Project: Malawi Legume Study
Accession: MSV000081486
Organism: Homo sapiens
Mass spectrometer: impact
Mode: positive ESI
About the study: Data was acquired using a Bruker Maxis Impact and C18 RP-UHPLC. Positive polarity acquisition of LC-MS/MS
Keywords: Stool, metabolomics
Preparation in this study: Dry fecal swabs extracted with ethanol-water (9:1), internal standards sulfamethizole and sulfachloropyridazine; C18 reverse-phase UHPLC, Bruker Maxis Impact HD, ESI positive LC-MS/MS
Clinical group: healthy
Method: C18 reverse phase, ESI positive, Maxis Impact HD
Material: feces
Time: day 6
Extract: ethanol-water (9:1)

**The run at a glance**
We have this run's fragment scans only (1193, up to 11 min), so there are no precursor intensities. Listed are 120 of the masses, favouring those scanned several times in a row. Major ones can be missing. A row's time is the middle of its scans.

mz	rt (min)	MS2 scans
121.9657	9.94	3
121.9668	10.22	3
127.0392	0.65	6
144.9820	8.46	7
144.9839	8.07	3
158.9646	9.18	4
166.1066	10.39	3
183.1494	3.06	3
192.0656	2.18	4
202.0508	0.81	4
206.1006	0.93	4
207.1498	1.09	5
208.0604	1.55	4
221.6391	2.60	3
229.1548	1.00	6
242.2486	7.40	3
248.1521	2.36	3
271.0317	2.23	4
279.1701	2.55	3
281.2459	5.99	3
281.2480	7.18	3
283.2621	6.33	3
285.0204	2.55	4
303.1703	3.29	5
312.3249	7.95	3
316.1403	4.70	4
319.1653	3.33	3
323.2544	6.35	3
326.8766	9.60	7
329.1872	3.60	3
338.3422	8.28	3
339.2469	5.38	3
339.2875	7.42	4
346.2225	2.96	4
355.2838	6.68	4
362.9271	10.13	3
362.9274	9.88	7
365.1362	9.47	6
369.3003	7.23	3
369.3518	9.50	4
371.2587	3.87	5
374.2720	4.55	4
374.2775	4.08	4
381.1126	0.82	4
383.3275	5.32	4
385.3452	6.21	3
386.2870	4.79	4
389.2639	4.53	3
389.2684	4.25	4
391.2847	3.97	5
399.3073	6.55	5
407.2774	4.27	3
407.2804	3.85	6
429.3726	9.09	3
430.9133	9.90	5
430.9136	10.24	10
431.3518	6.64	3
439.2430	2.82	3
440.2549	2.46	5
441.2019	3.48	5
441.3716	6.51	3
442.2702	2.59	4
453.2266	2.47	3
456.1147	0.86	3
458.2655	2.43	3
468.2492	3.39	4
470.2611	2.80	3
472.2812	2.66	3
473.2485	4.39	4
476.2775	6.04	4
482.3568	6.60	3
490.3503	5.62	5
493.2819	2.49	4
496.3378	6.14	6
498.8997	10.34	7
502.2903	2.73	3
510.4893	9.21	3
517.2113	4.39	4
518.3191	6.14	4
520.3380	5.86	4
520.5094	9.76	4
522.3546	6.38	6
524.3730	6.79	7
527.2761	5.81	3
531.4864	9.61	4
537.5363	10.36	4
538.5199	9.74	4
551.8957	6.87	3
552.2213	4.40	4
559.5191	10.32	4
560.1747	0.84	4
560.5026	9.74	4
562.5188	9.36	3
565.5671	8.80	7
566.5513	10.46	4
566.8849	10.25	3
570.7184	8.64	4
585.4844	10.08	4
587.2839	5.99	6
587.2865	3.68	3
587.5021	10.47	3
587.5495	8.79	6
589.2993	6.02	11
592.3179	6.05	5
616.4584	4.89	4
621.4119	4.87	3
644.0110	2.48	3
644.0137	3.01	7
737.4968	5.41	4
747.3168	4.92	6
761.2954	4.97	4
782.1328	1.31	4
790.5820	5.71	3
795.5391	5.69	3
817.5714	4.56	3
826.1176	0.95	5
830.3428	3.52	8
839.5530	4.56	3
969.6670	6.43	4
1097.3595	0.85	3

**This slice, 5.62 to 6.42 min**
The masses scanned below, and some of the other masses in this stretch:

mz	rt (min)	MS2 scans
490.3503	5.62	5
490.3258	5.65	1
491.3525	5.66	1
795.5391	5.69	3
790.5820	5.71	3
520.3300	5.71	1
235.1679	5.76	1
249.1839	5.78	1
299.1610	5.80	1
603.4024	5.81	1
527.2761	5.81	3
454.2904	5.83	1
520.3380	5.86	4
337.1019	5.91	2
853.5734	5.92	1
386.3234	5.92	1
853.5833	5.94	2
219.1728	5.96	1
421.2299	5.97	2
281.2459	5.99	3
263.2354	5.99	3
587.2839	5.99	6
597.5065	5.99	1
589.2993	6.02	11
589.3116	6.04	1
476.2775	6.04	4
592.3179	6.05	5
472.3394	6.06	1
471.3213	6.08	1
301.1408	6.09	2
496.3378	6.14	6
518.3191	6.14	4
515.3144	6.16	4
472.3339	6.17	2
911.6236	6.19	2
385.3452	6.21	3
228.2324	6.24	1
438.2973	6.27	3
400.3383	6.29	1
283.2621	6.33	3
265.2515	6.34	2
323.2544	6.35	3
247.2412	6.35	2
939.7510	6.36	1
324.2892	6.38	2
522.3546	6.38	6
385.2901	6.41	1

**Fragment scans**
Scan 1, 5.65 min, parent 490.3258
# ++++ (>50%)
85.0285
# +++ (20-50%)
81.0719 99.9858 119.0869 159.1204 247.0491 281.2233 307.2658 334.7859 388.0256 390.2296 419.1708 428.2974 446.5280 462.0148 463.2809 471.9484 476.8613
Fragments with one fitting formula: 85.0285 C4H5O2+. Tentative formulas, best first: C23H50NNaO6P+ 0.31.

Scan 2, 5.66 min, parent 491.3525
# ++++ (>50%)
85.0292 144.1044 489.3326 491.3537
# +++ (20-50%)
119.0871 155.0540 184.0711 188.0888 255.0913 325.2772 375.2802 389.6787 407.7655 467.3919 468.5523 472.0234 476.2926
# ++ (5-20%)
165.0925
Fragments with one fitting formula: 85.0292 C4H5O2+.

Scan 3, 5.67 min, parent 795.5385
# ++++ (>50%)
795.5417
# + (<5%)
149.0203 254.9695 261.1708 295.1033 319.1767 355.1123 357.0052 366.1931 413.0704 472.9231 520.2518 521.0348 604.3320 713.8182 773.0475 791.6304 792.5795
Ion formula probably C39H80NaO14+. Another ion of the same compound would help confirm this.

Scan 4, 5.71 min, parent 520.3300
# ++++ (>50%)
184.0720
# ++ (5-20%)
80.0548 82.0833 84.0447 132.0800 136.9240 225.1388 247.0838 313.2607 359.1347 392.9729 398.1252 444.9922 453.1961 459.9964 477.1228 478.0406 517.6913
Fragments with one fitting formula: 84.0447 C4H6NO+.

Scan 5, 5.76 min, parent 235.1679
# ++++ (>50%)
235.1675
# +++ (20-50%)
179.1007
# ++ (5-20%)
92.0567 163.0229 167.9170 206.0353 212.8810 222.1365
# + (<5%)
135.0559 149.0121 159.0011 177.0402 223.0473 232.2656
The ion is C15H23O2+. This scan alone may not settle the call.

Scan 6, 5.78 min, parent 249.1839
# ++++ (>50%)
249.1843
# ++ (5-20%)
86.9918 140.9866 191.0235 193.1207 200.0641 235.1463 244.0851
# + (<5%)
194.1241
Ion formula probably C16H25O2+. This scan alone may not settle the call.

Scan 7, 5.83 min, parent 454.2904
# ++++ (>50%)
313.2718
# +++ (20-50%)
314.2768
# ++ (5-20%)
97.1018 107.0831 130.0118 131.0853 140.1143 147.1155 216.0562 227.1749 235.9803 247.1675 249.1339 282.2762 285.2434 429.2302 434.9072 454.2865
The ion is C21H45NO7P+. Likely class: Glycerophospholipids. This scan alone may not settle the call.
Peak assignments:
313.2718 = C19H37O3+
285.2434 = C17H33O3+
247.1675 = C16H23O2+
131.0853 = C10H11+
97.1018 = C7H13+

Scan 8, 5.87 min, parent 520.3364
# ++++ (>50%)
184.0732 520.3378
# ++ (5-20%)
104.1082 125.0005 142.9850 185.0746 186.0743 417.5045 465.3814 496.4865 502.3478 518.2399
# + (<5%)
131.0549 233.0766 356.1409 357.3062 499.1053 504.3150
A weak lead: LPC 18:2, C26H50NO7P, [M+H]+. This scan alone may not settle the call.
Peak assignments:
520.3378 = C26H51NO7P+ precursor
184.0732 = C5H15NO4P+
125.0005 = C2H6O4P+
104.1082 = C5H14NO+

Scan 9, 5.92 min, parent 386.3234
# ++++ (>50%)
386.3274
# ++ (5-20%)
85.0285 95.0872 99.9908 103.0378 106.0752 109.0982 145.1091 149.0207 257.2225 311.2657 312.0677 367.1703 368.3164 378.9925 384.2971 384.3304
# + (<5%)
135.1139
Ion formula probably C22H44NO4+. This scan alone may not settle the call.

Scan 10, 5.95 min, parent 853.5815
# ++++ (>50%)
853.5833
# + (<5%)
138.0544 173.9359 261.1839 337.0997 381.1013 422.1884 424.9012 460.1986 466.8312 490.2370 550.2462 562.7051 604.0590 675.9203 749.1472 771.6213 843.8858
Ion formula probably C42H86NaO15+. Another ion of the same compound would help confirm this.

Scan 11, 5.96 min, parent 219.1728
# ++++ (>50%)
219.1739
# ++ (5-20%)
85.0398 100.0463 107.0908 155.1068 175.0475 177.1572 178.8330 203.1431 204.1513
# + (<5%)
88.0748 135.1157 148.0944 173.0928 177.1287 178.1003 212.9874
Ion formula probably C15H23O+. This scan alone may not settle the call.

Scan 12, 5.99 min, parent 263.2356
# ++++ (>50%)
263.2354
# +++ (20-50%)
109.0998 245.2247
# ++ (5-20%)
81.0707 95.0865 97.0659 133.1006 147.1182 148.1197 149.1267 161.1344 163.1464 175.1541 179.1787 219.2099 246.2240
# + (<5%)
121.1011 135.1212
A weak lead: FA 18:2, C18H32O2, [M+H-H2O]+.
Peak assignments:
263.2354 = C18H31O+ precursor
245.2247 = C18H29+ (H2O lost)
219.2099 = C16H27+ (C2H4O lost)
179.1787 = C13H23+ (C5H8O lost)
133.1006 = C10H13+
121.1011 = C9H13+
97.0659 = C6H9O+
95.0865 = C7H11+
81.0707 = C6H9+

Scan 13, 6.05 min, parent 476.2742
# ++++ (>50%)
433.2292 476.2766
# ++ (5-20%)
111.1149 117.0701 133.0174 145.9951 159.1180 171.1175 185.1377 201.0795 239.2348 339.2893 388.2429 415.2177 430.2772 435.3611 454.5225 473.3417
The ion is C21H44NNaO7P+. This scan alone may not settle the call.

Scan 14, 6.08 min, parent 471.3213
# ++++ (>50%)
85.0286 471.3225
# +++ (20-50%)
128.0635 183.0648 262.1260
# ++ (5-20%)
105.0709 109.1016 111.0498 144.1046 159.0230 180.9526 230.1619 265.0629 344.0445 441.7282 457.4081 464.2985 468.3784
Fragments with one fitting formula: 109.1016 C8H13+, 105.0709 C8H9+, 85.0286 C4H5O2+.

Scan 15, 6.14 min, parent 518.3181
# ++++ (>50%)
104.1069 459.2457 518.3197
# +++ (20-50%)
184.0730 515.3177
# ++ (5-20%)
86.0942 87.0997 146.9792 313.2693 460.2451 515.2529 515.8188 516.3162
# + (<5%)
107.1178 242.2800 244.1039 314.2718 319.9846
Likely the lipid LPC 16:0 (C24H50NO7P, [M+Na]+). This scan alone may not settle the call.
Peak assignments:
518.3197 = C24H50NNaO7P+ precursor
460.2451 = C20H40NNaO7P+ (C4H10 lost)
459.2457 = C21H41NaO7P+ (C3H9N lost)
104.1069 = C5H14NO+

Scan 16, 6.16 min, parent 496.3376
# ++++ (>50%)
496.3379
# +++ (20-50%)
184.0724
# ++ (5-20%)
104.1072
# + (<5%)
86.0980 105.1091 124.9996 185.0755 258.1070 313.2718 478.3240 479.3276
Comes out with scan 15, and together they fit one molecule, C24H50NO7P, as [M+Na]+ there and [M+H]+ here. lysophosphatidylcholine; LPC 16:0; C24H50NO7P; [M+H]+.
Peak assignments:
496.3379 = C24H51NO7P+ precursor
313.2718 = C19H37O3+
184.0724 = C5H15NO4P+
124.9996 = C2H6O4P+
104.1072 = C5H14NO+

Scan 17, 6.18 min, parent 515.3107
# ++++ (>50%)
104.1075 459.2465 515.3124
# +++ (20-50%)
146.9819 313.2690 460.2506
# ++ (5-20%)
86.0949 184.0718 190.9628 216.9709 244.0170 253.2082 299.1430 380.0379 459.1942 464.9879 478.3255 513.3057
Neutral losses: C4H8 to 459.2465. Fragments with one fitting formula: 104.1075 C5H14NO+. Often a marker: 104.1075 (choline); isomers are possible.

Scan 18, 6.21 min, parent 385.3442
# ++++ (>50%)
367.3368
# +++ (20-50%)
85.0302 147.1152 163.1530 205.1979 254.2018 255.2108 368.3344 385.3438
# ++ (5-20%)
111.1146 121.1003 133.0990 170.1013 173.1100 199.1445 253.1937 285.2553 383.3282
The ion is C27H45O+. This scan alone may not settle the call.

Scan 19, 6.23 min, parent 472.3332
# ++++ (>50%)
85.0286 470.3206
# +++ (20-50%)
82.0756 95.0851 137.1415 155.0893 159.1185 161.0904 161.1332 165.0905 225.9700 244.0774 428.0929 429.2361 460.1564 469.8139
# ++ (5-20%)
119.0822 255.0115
Fragments with one fitting formula: 161.1332 C12H17+, 85.0286 C4H5O2+.

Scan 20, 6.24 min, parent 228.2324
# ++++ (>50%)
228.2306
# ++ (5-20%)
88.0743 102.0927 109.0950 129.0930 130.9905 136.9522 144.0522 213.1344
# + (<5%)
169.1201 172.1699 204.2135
Ion C14H30NO+, likely [M+H]+ of C14H29NO; structure open.

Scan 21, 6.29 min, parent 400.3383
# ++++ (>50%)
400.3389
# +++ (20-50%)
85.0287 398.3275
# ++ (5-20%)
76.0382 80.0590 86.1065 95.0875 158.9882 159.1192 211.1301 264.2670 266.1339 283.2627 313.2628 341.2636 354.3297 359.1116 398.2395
Neutral losses: C3H9N to 341.2636. Fragments with one fitting formula: 85.0287 C4H5O2+, 76.0382 C2H6NO2+.

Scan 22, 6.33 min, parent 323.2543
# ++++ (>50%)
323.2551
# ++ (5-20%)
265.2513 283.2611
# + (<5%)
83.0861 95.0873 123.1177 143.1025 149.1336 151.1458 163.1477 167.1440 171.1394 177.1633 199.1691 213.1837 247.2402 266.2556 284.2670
Ion formula probably C18H36NaO3+.
Peak assignments:
323.2551 = C18H36NaO3+ precursor
283.2611 = C18H35O2+ (HNaO lost)
213.1837 = C13H25O2+
199.1691 = C12H23O2+
177.1633 = C13H21+
171.1394 = C10H19O2+
167.1440 = C11H19O+
163.1477 = C12H19+
149.1336 = C11H17+
123.1177 = C9H15+
83.0861 = C6H11+

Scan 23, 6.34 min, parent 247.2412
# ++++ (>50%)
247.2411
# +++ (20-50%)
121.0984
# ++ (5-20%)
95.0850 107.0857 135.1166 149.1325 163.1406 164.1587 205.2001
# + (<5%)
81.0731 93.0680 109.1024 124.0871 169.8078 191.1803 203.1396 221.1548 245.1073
The ion is C18H31+. This scan alone may not settle the call.

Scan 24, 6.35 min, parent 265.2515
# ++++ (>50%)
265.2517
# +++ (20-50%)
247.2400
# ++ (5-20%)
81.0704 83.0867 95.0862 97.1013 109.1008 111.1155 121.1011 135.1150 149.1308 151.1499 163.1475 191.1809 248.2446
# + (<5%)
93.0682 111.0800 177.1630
The ion is C18H33O+. Likely class: Fatty Acyls.
Peak assignments:
265.2517 = C18H33O+ precursor
191.1809 = C14H23+ (C4H10O lost)
177.1630 = C13H21+ (C5H12O lost)
163.1475 = C12H19+
121.1011 = C9H13+
111.0800 = C7H11O+
109.1008 = C8H13+
97.1013 = C7H13+
95.0862 = C7H11+
83.0867 = C6H11+
81.0704 = C6H9+

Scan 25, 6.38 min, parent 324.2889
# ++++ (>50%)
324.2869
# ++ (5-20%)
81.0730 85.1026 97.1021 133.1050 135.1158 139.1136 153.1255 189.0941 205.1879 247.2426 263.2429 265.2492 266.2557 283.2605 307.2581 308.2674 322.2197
Fragments with one fitting formula: 97.1021 C7H13+.

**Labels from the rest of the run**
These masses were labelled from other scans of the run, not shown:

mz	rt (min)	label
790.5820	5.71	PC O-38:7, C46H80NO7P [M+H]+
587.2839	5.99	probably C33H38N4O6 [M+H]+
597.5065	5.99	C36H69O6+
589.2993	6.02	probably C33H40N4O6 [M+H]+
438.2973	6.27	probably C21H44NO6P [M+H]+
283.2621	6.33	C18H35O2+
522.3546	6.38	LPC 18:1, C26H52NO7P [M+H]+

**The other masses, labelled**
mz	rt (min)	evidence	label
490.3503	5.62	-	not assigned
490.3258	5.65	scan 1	not assigned
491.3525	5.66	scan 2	not assigned
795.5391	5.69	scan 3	tentatively C39H80NaO14+
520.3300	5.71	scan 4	not assigned
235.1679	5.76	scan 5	probably C15H23O2+
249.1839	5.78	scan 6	tentatively C16H25O2+
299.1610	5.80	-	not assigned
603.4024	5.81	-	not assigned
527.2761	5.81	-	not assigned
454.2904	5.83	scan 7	probably C21H45NO7P+
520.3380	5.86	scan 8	tentatively LPC 18:2, C26H50NO7P [M+H]+
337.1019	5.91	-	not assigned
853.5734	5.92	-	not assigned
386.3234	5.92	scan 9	tentatively C22H44NO4+
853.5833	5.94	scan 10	tentatively C42H86NaO15+
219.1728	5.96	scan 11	tentatively C15H23O+
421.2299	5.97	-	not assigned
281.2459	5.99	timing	probably [M+H]+ of the molecule that gives 263.2354 (tentatively FA 18:2)
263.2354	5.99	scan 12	tentatively FA 18:2, C18H32O2 [M+H-H2O]+
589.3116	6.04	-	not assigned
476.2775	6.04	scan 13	probably C21H44NNaO7P+
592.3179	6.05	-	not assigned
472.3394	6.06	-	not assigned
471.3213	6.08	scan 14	not assigned
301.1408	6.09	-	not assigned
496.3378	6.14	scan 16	LPC 16:0, C24H50NO7P [M+H]+
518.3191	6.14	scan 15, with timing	probably [M+Na]+ of the molecule that gives 496.3378 (LPC 16:0)
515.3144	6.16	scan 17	not assigned
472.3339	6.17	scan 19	not assigned
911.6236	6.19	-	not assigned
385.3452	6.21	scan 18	probably C27H45O+
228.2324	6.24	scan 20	probably C14H29NO [M+H]+
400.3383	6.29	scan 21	not assigned
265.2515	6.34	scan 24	C18H33O+
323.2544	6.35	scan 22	tentatively C18H36NaO3+
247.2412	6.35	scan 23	probably C18H31+
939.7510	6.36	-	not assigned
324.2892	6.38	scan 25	not assigned
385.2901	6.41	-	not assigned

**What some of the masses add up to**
- At 5.99 min, 2 masses probably come from one molecule, tentatively FA 18:2 (C18H32O2): 263.2354 [M+H-H2O]+ and 281.2459 [M+H]+.
- At 6.14 min, 2 masses probably come from one molecule, LPC 16:0 (C24H50NO7P): 496.3378 [M+H]+ and 518.3191 [M+Na]+.